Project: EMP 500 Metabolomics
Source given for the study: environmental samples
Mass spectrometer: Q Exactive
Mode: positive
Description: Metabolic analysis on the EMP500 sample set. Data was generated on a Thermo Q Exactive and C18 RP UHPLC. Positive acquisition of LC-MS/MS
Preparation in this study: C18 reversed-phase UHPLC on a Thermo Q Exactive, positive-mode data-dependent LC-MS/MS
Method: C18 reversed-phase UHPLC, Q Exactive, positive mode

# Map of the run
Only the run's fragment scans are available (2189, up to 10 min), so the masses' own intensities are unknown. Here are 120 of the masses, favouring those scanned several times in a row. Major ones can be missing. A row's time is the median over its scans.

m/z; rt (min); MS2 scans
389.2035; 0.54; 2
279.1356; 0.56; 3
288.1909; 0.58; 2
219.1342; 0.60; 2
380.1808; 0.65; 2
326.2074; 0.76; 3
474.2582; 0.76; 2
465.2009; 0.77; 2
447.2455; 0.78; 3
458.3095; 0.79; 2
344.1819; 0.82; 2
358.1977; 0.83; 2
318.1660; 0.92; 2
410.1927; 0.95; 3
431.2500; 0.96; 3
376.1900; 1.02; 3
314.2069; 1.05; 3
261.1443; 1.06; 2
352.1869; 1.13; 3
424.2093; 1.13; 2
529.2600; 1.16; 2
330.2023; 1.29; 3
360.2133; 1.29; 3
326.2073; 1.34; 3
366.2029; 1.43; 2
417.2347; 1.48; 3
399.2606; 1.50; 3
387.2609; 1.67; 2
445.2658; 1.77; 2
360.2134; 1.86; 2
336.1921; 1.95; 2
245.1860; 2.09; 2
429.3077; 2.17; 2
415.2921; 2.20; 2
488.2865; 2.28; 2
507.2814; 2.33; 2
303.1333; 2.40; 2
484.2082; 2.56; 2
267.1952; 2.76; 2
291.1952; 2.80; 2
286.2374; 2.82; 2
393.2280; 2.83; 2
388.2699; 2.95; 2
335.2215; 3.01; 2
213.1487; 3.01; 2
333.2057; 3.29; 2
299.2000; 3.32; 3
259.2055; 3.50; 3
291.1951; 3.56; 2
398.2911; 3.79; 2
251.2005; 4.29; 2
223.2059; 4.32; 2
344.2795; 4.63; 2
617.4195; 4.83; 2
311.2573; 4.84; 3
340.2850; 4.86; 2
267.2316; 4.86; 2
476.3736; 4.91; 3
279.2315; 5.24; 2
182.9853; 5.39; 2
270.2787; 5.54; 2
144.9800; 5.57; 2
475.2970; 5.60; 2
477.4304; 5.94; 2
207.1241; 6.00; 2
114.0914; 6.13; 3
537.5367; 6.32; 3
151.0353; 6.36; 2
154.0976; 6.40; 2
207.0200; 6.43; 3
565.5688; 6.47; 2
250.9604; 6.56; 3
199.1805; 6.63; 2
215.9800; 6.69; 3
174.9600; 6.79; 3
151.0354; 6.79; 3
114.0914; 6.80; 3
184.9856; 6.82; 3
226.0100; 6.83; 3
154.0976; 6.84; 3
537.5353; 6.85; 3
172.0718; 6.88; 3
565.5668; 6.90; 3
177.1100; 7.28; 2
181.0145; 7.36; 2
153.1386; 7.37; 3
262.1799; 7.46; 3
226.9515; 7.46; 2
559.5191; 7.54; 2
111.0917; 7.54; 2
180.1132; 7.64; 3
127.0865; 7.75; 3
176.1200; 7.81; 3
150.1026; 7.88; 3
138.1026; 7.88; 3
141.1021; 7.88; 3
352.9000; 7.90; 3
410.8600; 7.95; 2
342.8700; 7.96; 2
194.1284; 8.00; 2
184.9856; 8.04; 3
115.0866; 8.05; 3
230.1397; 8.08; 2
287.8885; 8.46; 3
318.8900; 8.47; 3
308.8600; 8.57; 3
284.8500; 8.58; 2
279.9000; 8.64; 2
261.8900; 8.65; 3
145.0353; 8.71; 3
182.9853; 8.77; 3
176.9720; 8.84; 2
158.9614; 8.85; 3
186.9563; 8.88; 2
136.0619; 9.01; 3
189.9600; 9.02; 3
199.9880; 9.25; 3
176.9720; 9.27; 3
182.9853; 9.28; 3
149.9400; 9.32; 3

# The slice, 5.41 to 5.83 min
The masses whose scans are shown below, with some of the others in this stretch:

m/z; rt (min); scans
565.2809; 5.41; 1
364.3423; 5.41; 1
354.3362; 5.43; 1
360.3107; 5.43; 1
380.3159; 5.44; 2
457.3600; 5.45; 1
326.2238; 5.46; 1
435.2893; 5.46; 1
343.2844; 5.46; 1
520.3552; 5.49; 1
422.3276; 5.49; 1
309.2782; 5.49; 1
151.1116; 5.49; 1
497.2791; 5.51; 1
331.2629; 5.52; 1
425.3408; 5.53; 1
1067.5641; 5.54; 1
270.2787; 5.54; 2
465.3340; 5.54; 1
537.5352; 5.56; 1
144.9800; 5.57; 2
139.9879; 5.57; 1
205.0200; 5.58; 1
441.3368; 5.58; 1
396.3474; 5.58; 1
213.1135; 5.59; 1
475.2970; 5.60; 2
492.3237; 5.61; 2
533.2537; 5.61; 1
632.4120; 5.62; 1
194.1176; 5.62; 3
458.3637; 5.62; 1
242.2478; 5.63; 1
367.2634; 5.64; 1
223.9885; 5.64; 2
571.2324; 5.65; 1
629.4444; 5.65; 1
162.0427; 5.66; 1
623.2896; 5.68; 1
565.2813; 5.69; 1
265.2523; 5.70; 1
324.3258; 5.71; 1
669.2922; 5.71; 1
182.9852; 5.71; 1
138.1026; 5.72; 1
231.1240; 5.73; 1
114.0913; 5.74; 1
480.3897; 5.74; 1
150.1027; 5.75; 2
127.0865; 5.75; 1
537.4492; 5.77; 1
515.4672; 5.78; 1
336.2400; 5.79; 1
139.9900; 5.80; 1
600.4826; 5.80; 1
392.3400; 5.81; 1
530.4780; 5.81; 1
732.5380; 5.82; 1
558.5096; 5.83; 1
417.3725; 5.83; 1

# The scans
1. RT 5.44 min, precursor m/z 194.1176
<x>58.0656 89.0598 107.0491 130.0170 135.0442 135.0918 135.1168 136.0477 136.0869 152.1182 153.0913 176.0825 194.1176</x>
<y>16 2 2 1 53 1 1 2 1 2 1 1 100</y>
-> C11H16NO2+; most likely C11H16NO2 as [M]+. No structure assigned. (p = 0.87).
Assigned peaks:
m/z 58.0656 C3H8N+ loss of C8H8O2
m/z 135.0442 C8H7O2+ loss of C3H9N
m/z 194.1176 C11H16NO2+ (precursor)
Structure candidates for C11H16NO2 [M]+, most likely first:
(4-carboxyphenyl)methyl-trimethylazanium, C[N+](C)(C)Cc1ccc(C(=O)O)cc1: 57%
(3-carboxyphenyl)methyl-trimethylazanium, C[N+](C)(C)Cc1cccc(C(=O)O)c1: 6%
other: 37%

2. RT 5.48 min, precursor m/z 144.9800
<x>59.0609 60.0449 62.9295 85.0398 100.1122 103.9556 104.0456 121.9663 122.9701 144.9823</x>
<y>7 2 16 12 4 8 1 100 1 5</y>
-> Likely inorganic or metal-containing ion. A better scan would help confirm this. (p = 0.72)

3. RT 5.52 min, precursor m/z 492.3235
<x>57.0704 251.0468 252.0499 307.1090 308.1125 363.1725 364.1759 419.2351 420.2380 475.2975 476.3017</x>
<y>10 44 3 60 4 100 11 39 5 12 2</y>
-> Tentatively bis(2,4-ditert-butylphenyl) hydrogen phosphate, CC(C)(C)c1ccc(OP(=O)(O)Oc2ccc(C(C)(C)C)cc2C(C)(C)C)c(C(C)(C)C)c1 (C28H43O4P, [M+NH4]+). (p = 0.64). Likely class: Organic phosphoric acids and derivatives.
Assigned peaks:
m/z 57.0704 C4H9+
m/z 251.0468 C12H12O4P+
m/z 307.1090 C16H20O4P+ loss of C12H27N
m/z 363.1725 C20H28O4P+ loss of C8H19N
m/z 419.2351 C24H36O4P+ loss of C4H11N
m/z 475.2975 C28H44O4P+ loss of NH3
Structure candidates for C28H43O4P [M+NH4]+, most likely first:
bis(2,4-ditert-butylphenyl) hydrogen phosphate, CC(C)(C)c1ccc(OP(=O)(O)Oc2ccc(C(C)(C)C)cc2C(C)(C)C)c(C(C)(C)C)c1: 64%
bis(2,6-ditert-butylphenyl) hydrogen phosphate, CC(C)(C)c1cccc(C(C)(C)C)c1OP(=O)(O)Oc1c(C(C)(C)C)cccc1C(C)(C)C: 4%
bis(3,5-ditert-butylphenyl) hydrogen phosphate, CC(C)(C)c1cc(OP(=O)(O)Oc2cc(C(C)(C)C)cc(C(C)(C)C)c2)cc(C(C)(C)C)c1: 3%
other: 29%

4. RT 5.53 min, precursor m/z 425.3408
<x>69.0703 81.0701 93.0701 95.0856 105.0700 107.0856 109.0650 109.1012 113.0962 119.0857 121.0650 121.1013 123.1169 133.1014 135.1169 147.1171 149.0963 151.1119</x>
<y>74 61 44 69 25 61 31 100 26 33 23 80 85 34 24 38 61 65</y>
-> Composition C29H45O2+; not identified further. (p = 0.99). Likely class: Prenol lipids.
Assigned peaks:
m/z 69.0703 C5H9+
m/z 81.0701 C6H9+
m/z 93.0701 C7H9+
m/z 95.0856 C7H11+
m/z 105.0700 C8H9+
m/z 107.0856 C8H11+
m/z 109.0650 C7H9O+
m/z 109.1012 C8H13+
m/z 113.0962 C7H13O+
m/z 119.0857 C9H11+
m/z 121.0650 C8H9O+
m/z 121.1013 C9H13+
m/z 123.1169 C9H15+
m/z 133.1014 C10H13+
m/z 135.1169 C10H15+
m/z 147.1171 C11H15+
m/z 149.0963 C10H13O+
m/z 151.1119 C10H15O+

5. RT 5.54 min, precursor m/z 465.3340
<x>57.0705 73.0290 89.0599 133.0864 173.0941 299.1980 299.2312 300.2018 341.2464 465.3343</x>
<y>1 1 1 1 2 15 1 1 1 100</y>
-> Tentatively C=C(C)C1CCC2(C(=O)O)CCC3C(CCC4C3(C)CCC3C(C)(C)C(O)CCC34C)C12 (C29H46O3, [M+Na]+). (p = 0.65).
Assigned peaks:
m/z 57.0705 C4H9+
m/z 173.0941 C10H14NaO+
m/z 299.1980 C18H28NaO2+ loss of C11H18O
m/z 465.3343 C29H46NaO3+ (precursor)
Structure candidates for C29H46O3 [M+Na]+, most likely first:
C=C(C)C1CCC2(C(=O)O)CCC3C(CCC4C3(C)CCC3C(C)(C)C(O)CCC34C)C12: 65%
other: 35%

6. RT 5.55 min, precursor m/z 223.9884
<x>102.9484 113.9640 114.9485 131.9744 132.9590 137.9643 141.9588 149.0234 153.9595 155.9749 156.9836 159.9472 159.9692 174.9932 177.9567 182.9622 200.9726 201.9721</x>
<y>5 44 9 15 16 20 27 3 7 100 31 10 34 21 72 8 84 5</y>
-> Likely inorganic or metal-containing ion. (p = 0.80)

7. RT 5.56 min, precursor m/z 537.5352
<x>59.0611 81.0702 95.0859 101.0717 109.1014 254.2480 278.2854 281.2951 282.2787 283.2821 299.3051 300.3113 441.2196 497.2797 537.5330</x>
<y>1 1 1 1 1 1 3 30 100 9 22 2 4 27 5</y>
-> Tentatively N-[2-(hexadecanoylamino)ethyl]hexadecanamide, CCCCCCCCCCCCCCCC(=O)NCCNC(=O)CCCCCCCCCCCCCCC or a related isomer (C34H68N2O2, [M+H]+). (p = 0.66). Likely class: Fatty Acyls.
Assigned peaks:
m/z 281.2951 C18H37N2+
m/z 282.2787 C18H36NO+
m/z 299.3051 C18H39N2O+
m/z 537.5330 C34H69N2O2+ (precursor)

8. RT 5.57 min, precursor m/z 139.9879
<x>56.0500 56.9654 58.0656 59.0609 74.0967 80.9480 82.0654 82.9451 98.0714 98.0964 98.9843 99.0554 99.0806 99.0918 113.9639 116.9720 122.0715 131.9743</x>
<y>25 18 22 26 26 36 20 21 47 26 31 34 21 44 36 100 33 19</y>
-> Likely inorganic or metal-containing ion. A better scan would help confirm this. (p = 0.78)

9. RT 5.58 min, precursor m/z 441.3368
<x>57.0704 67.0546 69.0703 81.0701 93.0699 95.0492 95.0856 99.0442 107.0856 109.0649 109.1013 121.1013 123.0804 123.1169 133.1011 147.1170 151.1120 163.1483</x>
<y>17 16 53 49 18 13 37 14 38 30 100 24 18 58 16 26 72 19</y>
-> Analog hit: enoxolone | CC1(C(=O)O)CCC2(C)CCC3(C)C(=CC(=O)C4C5(C)CCC(O)C(C)(C)C5CCC43C)C2C1 | [M+H-H2O]+ | delta -12.0000 | -C. Ion formula C29H45O3+. Treat the relationship as a lead only.
Assigned peaks:
m/z 57.0704 C4H9+
m/z 67.0546 C5H7+
m/z 69.0703 C5H9+
m/z 81.0701 C6H9+
m/z 93.0699 C7H9+
m/z 95.0492 C6H7O+
m/z 95.0856 C7H11+
m/z 107.0856 C8H11+
m/z 109.0649 C7H9O+
m/z 109.1013 C8H13+
m/z 121.1013 C9H13+
m/z 123.0804 C8H11O+
m/z 123.1169 C9H15+
m/z 133.1011 C10H13+
m/z 147.1170 C11H15+
m/z 151.1120 C10H15O+
m/z 163.1483 C12H19+

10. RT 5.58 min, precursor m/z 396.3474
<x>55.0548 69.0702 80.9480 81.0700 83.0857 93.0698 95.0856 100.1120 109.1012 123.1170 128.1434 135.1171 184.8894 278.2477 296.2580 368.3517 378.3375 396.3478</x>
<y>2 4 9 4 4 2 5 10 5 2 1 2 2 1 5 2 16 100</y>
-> Composition C24H46NO3+; not identified further. (p = 0.99).
Assigned peaks:
m/z 55.0548 C4H7+
m/z 69.0702 C5H9+
m/z 81.0700 C6H9+
m/z 83.0857 C6H11+
m/z 93.0698 C7H9+
m/z 95.0856 C7H11+
m/z 100.1120 C6H14N+
m/z 109.1012 C8H13+
m/z 123.1170 C9H15+
m/z 128.1434 C8H18N+
m/z 135.1171 C10H15+
m/z 278.2477 C18H32NO+ loss of C6H14O2
m/z 296.2580 C18H34NO2+ loss of C6H12O
m/z 368.3517 C23H46NO2+ loss of CO
m/z 378.3375 C24H44NO2+ loss of H2O
m/z 396.3478 C24H46NO3+ (precursor)

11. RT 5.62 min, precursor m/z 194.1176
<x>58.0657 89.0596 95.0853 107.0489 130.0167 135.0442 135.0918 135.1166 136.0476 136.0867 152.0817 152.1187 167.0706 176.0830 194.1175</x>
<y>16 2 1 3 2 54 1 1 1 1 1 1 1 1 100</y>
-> C11H16NO2+; most likely C11H16NO2 as [M]+. No structure assigned. (p = 0.87).
Assigned peaks:
m/z 58.0657 C3H8N+ loss of C8H8O2
m/z 107.0489 C7H7O+ loss of C4H9NO
m/z 135.0442 C8H7O2+ loss of C3H9N
m/z 194.1175 C11H16NO2+ (precursor)
Structure candidates for C11H16NO2 [M]+, most likely first:
(4-carboxyphenyl)methyl-trimethylazanium, C[N+](C)(C)Cc1ccc(C(=O)O)cc1: 57%
(3-carboxyphenyl)methyl-trimethylazanium, C[N+](C)(C)Cc1cccc(C(=O)O)c1: 6%
other: 37%

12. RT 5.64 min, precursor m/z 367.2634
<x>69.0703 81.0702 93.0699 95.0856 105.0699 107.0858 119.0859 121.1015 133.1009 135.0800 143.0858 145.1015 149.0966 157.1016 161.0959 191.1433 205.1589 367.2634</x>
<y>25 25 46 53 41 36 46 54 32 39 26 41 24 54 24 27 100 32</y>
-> Composition C25H35O2+; not identified further. (p = 1.00).
Assigned peaks:
m/z 69.0703 C5H9+
m/z 81.0702 C6H9+
m/z 93.0699 C7H9+
m/z 95.0856 C7H11+
m/z 105.0699 C8H9+
m/z 107.0858 C8H11+
m/z 119.0859 C9H11+
m/z 121.1015 C9H13+
m/z 133.1009 C10H13+
m/z 135.0800 C9H11O+
m/z 143.0858 C11H11+
m/z 145.1015 C11H13+
m/z 149.0966 C10H13O+
m/z 157.1016 C12H13+
m/z 161.0959 C11H13O+
m/z 191.1433 C13H19O+ loss of C12H16O
m/z 205.1589 C14H21O+ loss of C11H14O
m/z 367.2634 C25H35O2+ (precursor)
Structure candidates, most likely first:
CC(C=O)=CC=CC=C(C)C=CC=C(C)C=CC1(O)C(C)(C)CCCC1(C)O as [M+H-H2O]+: 20%
CC(C=O)=CC=CC=C(C)C=CC=C(C)C1C=C2C(C)(C)CCCC2(C)O1 as [M+H]+: 8%
3-hydroxy-12'-apo-beta-carotenal, CC(C=O)=CC=CC=C(C)C=CC=C(C)C=CC1=C(C)CC(O)CC1(C)C as [M+H]+: 3%
other: 69%

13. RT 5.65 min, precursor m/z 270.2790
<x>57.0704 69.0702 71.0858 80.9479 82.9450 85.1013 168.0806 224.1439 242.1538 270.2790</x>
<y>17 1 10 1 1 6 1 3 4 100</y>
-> Composition C17H36NO+; not identified further. (p = 1.00).
Assigned peaks:
m/z 57.0704 C4H9+
m/z 69.0702 C5H9+
m/z 71.0858 C5H11+ loss of C12H25NO
m/z 85.1013 C6H13+ loss of C11H23NO
m/z 270.2790 C17H36NO+ (precursor)

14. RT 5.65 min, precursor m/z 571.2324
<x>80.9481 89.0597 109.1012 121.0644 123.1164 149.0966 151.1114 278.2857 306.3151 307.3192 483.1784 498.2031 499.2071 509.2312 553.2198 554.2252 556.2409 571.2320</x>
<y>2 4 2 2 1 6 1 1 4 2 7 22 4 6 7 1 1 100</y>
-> C33H32N4NaO4+; most likely C33H32N4O4 as [M+Na]+. No structure assigned. (p = 0.72). Likely class: Tetrapyrroles and derivatives. This ion alone may not settle the call.
Assigned peaks:
m/z 109.1012 C8H13+
m/z 121.0644 C8H9O+
m/z 123.1164 C9H15+
m/z 149.0966 C10H13O+
m/z 151.1114 C10H15O+
m/z 483.1784 C29H24N4NaO2+ loss of C4H8O2
m/z 498.2031 C32H29NNaO3+ loss of CH3N3O
m/z 509.2312 C32H30N4NaO+ loss of CH2O3
m/z 553.2198 C33H30N4NaO3+ loss of H2O
m/z 571.2320 C33H32N4NaO4+ (precursor)

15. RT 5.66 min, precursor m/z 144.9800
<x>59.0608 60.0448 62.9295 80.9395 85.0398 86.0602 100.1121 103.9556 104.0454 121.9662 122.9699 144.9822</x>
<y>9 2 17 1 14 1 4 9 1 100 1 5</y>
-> Likely inorganic or metal-containing ion. A better scan would help confirm this. (p = 0.66)

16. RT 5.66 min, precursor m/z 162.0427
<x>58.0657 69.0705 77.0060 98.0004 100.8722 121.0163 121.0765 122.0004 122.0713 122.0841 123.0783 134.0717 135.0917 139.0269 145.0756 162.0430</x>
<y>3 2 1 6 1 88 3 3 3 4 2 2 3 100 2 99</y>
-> Reads as calcium adduct ion (CaC2H10N4O2+). (p = 0.67)

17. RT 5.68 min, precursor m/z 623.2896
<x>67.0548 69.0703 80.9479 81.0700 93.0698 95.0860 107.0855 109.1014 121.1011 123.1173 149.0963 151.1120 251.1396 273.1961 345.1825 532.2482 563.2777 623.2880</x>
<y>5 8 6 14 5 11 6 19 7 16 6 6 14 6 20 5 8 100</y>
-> By mass alone: 123.1173 C9H15+, 121.1011 C9H13+, 109.1014 C8H13+, 107.0855 C8H11+, 95.0860 C7H11+, 93.0698 C7H9+, 81.0700 C6H9+, 69.0703 C5H9+, 67.0548 C5H7+.

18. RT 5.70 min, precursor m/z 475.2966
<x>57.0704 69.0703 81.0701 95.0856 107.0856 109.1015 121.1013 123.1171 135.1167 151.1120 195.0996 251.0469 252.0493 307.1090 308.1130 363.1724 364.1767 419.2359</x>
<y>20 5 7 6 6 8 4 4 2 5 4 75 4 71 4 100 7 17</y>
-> Elutes with scan 3, and together they fit one molecule, C28H43O4P, as [M+NH4]+ there and [M+H]+ here. Tentatively bis(2,4-ditert-butylphenyl) hydrogen phosphate, CC(C)(C)c1ccc(OP(=O)(O)Oc2ccc(C(C)(C)C)cc2C(C)(C)C)c(C(C)(C)C)c1 (C28H43O4P, [M+H]+). (p = 0.56). Likely class: Organic phosphoric acids and derivatives.
Assigned peaks:
m/z 57.0704 C4H9+
m/z 69.0703 C5H9+
m/z 81.0701 C6H9+
m/z 95.0856 C7H11+
m/z 107.0856 C8H11+
m/z 109.1015 C8H13+
m/z 121.1013 C9H13+
m/z 123.1171 C9H15+
m/z 151.1120 C10H15O+
m/z 251.0469 C12H12O4P+
m/z 307.1090 C16H20O4P+ loss of C12H24
m/z 363.1724 C20H28O4P+ loss of C8H16
m/z 419.2359 C24H36O4P+ loss of C4H8
Structure candidates for C28H43O4P [M+H]+, most likely first:
bis(2,4-ditert-butylphenyl) hydrogen phosphate, CC(C)(C)c1ccc(OP(=O)(O)Oc2ccc(C(C)(C)C)cc2C(C)(C)C)c(C(C)(C)C)c1: 56%
other: 44%

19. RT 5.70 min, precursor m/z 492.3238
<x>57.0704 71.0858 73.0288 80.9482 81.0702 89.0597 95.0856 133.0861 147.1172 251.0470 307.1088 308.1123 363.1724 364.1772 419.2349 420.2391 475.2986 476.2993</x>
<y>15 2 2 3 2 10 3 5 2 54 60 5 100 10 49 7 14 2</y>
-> Tentatively bis(2,4-ditert-butylphenyl) hydrogen phosphate, CC(C)(C)c1ccc(OP(=O)(O)Oc2ccc(C(C)(C)C)cc2C(C)(C)C)c(C(C)(C)C)c1 (C28H43O4P, [M+NH4]+). (p = 0.64). Likely class: Organic phosphoric acids and derivatives.
Assigned peaks:
m/z 57.0704 C4H9+
m/z 251.0470 C12H12O4P+
m/z 307.1088 C16H20O4P+ loss of C12H27N
m/z 363.1724 C20H28O4P+ loss of C8H19N
m/z 419.2349 C24H36O4P+ loss of C4H11N
m/z 475.2986 C28H44O4P+ loss of NH3
Structure candidates for C28H43O4P [M+NH4]+, most likely first:
bis(2,4-ditert-butylphenyl) hydrogen phosphate, CC(C)(C)c1ccc(OP(=O)(O)Oc2ccc(C(C)(C)C)cc2C(C)(C)C)c(C(C)(C)C)c1: 64%
bis(2,6-ditert-butylphenyl) hydrogen phosphate, CC(C)(C)c1cccc(C(C)(C)C)c1OP(=O)(O)Oc1c(C(C)(C)C)cccc1C(C)(C)C: 4%
bis(3,5-ditert-butylphenyl) hydrogen phosphate, CC(C)(C)c1cc(OP(=O)(O)Oc2cc(C(C)(C)C)cc(C(C)(C)C)c2)cc(C(C)(C)C)c1: 3%
other: 29%

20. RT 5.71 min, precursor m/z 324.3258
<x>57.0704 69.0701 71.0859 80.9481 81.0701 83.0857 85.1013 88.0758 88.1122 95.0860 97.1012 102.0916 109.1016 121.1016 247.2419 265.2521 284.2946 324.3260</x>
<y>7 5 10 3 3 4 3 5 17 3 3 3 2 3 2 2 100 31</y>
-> Composition C21H42NO+; not identified further. (p = 1.00).
Assigned peaks:
m/z 57.0704 C4H9+
m/z 69.0701 C5H9+
m/z 71.0859 C5H11+
m/z 88.0758 C4H10NO+
m/z 88.1122 C5H14N+
m/z 284.2946 C18H38NO+ loss of C3H4
m/z 324.3260 C21H42NO+ (precursor)

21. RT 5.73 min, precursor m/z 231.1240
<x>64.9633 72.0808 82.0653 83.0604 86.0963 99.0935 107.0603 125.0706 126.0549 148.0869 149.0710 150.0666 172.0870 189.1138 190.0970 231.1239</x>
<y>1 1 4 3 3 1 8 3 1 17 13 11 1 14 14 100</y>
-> Composition C12H15N4O+; not identified further. (p = 1.00).
Assigned peaks:
m/z 72.0808 C4H10N+ loss of C8H5N3O
m/z 82.0653 C5H8N+ loss of C7H7N3O
m/z 83.0604 C4H7N2+ loss of C8H8N2O
m/z 107.0603 C6H7N2+ loss of C6H8N2O
m/z 125.0706 C6H9N2O+ loss of C6H6N2
m/z 148.0869 C8H10N3+ loss of C4H5NO
m/z 149.0710 C8H9N2O+ loss of C4H6N2
m/z 150.0666 C7H8N3O+ loss of C5H7N
m/z 172.0870 C10H10N3+ loss of C2H5NO
m/z 189.1138 C10H13N4+ loss of C2H2O
m/z 190.0970 C10H12N3O+ loss of C2H3N
m/z 231.1239 C12H15N4O+ (precursor)

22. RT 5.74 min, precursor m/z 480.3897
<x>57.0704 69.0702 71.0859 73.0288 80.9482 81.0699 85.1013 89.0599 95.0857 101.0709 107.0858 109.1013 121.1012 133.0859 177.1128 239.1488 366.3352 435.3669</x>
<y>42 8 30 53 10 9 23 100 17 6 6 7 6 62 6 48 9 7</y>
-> C25H54NO7+; most likely C25H50O7 as [M+NH4]+. No structure assigned. (p = 0.92). Likely class: Carboxylic acids and derivatives.
Assigned peaks:
m/z 57.0704 C4H9+
m/z 69.0702 C5H9+
m/z 71.0859 C5H11+
m/z 73.0288 C3H5O2+
m/z 81.0699 C6H9+
m/z 85.1013 C6H13+
m/z 95.0857 C7H11+
m/z 107.0858 C8H11+
m/z 109.1013 C8H13+
m/z 121.1012 C9H13+
m/z 239.1488 C10H23O6+
m/z 366.3352 C23H44NO2+
m/z 435.3669 C24H51O6+ loss of CH3NO
Structure candidates for C25H50O7 [M+NH4]+, most likely first:
CCCCCCCCCCCCCCOCCOCCOCCOCCOCCOC=O (in silico): 11%
CCCCCCCCCCCCCOCCOCCOCCOCCOCCOC(C)=O: 5%
other: 84%

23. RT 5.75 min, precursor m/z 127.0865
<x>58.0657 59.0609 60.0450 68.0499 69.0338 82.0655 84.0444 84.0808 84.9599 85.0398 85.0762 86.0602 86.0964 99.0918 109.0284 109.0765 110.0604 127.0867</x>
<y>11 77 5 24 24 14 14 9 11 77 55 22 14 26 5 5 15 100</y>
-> C6H11N2O+; most likely C6H10N2O as [M+H]+. No structure assigned. (p = 0.90).
Assigned peaks:
m/z 58.0657 C3H8N+ loss of C3H3NO
m/z 59.0609 C2H7N2+ loss of C4H4O
m/z 60.0450 C2H6NO+ loss of C4H5N
m/z 68.0499 C4H6N+ loss of C2H5NO
m/z 69.0338 C4H5O+ loss of C2H6N2
m/z 82.0655 C5H8N+ loss of CH3NO
m/z 84.0444 C4H6NO+ loss of C2H5N
m/z 84.0808 C5H10N+ loss of HNCO
m/z 85.0398 C3H5N2O+ loss of C3H6
m/z 85.0762 C4H9N2+ loss of C2H2O
m/z 86.0602 C4H8NO+ loss of C2H3N
m/z 99.0918 C5H11N2+ loss of CO
m/z 109.0765 C6H9N2+ loss of H2O
m/z 110.0604 C6H8NO+ loss of NH3
m/z 127.0867 C6H11N2O+ (precursor)
Structure candidates for C6H10N2O [M+H]+, most likely first:
2,4-dimethyl-4,5-dihydro-1H-pyrimidin-6-one, CC1=NC(C)CC(=O)N1: 51%
2,5-dimethyl-4,5-dihydro-1H-pyrimidin-6-one, CC1=NCC(C)C(=O)N1: 12%
2-methyl-1,4,5,6-tetrahydro-1,3-diazepin-7-one, CC1=NCCCC(=O)N1: 5%
other: 32%

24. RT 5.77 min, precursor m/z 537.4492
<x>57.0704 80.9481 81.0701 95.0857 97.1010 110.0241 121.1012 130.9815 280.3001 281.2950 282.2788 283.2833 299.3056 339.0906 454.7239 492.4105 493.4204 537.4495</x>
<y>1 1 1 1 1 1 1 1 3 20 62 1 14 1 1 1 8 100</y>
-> Composition C31H62NaO5+; not identified further. This ion alone may not settle the call.

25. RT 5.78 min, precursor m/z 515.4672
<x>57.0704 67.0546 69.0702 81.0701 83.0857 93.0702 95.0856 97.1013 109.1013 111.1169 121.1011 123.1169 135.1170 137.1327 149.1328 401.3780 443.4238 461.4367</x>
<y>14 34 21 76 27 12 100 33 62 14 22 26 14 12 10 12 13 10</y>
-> C31H63O5+; most likely C31H62O5 as [M+H]+. No structure assigned. (p = 0.94).
Assigned peaks:
m/z 57.0704 C4H9+
m/z 67.0546 C5H7+
m/z 69.0702 C5H9+
m/z 81.0701 C6H9+
m/z 83.0857 C6H11+
m/z 93.0702 C7H9+
m/z 95.0856 C7H11+
m/z 97.1013 C7H13+
m/z 109.1013 C8H13+
m/z 111.1169 C8H15+
m/z 121.1011 C9H13+
m/z 123.1169 C9H15+
m/z 135.1170 C10H15+
m/z 137.1327 C10H17+
m/z 149.1328 C11H17+
m/z 401.3780 C28H49O+
m/z 443.4238 C31H55O+
m/z 461.4367 C31H57O2+ loss of 3 H2O
Structure candidates for C31H62O5 [M+H]+, most likely first:
2-[2,2,3,3-tetrakis(2-hydroxyethyl)cyclohenicosyl]ethanol, OCCC1CCCCCCCCCCCCCCCCCCC(CCO)(CCO)C1(CCO)CCO: 14%
[2,2,3,3-tetrakis(hydroxymethyl)cyclohexacosyl]methanol, OCC1CCCCCCCCCCCCCCCCCCCCCCCC(CO)(CO)C1(CO)CO: 6%
other: 80%

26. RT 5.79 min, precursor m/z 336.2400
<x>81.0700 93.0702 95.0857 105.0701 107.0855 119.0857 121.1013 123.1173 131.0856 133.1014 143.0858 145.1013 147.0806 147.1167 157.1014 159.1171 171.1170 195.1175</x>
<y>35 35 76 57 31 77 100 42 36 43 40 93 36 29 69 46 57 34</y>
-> By mass alone: 171.1170 C13H15+, 159.1171 C12H15+, 157.1014 C12H13+, 147.1167 C11H15+, 145.1013 C11H13+, 143.0858 C11H11+, 133.1014 C10H13+, 131.0856 C10H11+, 123.1173 C9H15+, 121.1013 C9H13+, 119.0857 C9H11+, 107.0855 C8H11+, 105.0701 C8H9+, 95.0857 C7H11+, 93.0702 C7H9+, 81.0700 C6H9+.

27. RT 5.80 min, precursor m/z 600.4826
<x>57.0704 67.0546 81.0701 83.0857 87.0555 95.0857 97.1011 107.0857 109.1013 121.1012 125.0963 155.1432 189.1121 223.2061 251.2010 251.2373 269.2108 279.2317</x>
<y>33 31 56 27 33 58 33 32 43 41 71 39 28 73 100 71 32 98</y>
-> Formula candidates: C34H66NO7+ 0.71. Assuming C34H66NO7+: assigned product ions: 279.2317 C18H31O2+, 269.2108 C16H29O3+, 251.2373 C17H31O+, 251.2010 C16H27O2+, 223.2061 C15H27O+, 189.1121 C9H17O4+, 155.1432 C10H19O+, 125.0963 C8H13O+, 121.1012 C9H13+, 109.1013 C8H13+, 107.0857 C8H11+, 97.1011 C7H13+, 95.0857 C7H11+, 83.0857 C6H11+, 81.0701 C6H9+, 67.0546 C5H7+, 57.0704 C4H9+.

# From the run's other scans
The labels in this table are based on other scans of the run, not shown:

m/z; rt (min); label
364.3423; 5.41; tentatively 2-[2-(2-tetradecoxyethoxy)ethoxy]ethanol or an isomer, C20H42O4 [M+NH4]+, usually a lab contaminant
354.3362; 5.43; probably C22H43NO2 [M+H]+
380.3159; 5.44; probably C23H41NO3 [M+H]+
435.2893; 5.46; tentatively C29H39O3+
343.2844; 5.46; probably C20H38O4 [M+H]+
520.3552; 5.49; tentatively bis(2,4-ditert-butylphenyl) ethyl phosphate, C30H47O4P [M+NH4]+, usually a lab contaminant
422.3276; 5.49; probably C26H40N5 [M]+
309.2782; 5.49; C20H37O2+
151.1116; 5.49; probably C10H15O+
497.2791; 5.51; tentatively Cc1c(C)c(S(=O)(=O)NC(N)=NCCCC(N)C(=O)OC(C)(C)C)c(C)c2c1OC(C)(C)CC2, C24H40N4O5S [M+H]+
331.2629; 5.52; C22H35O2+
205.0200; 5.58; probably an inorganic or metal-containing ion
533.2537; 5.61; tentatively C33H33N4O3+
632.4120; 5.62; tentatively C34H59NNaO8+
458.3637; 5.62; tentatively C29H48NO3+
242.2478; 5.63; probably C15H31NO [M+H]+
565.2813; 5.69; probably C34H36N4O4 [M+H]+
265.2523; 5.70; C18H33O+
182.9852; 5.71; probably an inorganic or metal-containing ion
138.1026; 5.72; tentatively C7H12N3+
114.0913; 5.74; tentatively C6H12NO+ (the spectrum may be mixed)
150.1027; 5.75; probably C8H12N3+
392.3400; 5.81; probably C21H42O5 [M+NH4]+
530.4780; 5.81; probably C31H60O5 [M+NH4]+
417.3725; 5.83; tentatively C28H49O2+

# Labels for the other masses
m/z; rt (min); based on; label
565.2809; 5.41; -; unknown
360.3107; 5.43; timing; probably [M+NH4]+ of the molecule that gives 343.2844 (C20H38O4)
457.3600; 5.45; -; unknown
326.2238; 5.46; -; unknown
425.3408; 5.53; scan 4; C29H45O2+
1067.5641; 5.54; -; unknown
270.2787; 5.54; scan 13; C17H36NO+
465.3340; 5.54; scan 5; tentatively C=C(C)C1CCC2(C(=O)O)CCC3C(CCC4C3(C)CCC3C(C)(C)C(O)CCC34C)C12, C29H46O3 [M+Na]+
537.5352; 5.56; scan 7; tentatively N-[2-(hexadecanoylamino)ethyl]hexadecanamide or an isomer, C34H68N2O2 [M+H]+, usually a lab contaminant
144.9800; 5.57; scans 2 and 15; probably an inorganic or metal-containing ion
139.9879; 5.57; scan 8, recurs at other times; probably an inorganic or metal-containing ion (perhaps background, or a peak's tail)
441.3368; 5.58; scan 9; C29H45O3+
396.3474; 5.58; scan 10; C24H46NO3+
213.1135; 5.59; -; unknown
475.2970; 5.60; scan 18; tentatively bis(2,4-ditert-butylphenyl) hydrogen phosphate, C28H43O4P [M+H]+, usually a lab contaminant
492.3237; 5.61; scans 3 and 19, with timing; probably [M+NH4]+ of the molecule that gives 475.2970 (C28H43O4P), usually a lab contaminant
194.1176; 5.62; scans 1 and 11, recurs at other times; probably C11H16NO2 [M]+ (perhaps background, or a peak's tail)
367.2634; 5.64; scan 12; C25H35O2+
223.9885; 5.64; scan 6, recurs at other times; probably an inorganic or metal-containing ion (perhaps background, or a peak's tail)
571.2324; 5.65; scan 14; probably C33H32N4O4 [M+Na]+
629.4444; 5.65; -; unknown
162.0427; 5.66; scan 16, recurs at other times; probably a calcium adduct ion (perhaps background, or a peak's tail)
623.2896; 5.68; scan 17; unknown
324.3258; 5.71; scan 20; C21H42NO+
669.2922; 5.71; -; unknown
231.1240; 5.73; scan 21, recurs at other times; C12H15N4O+ (perhaps background, or a peak's tail)
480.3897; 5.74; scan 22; probably C25H50O7 [M+NH4]+
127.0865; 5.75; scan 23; probably C6H10N2O [M+H]+
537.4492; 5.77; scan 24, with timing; probably [M+Na]+ of the molecule that gives 515.4672 (C31H62O5)
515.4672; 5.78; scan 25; probably C31H62O5 [M+H]+
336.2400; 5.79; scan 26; unknown
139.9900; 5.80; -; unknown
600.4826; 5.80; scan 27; unknown
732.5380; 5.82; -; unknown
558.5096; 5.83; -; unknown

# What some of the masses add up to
- At 5.46 min, 2 masses probably come from one molecule, C20H38O4: 343.2844 [M+H]+ and 360.3107 [M+NH4]+.
- At 5.60 min, 2 masses probably come from one molecule, tentatively bis(2,4-ditert-butylphenyl) hydrogen phosphate (C28H43O4P), usually a lab contaminant: 475.2970 [M+H]+ and 492.3237 [M+NH4]+.
- At 5.78 min, 2 masses probably come from one molecule, C31H62O5: 515.4672 [M+H]+ and 537.4492 [M+Na]+.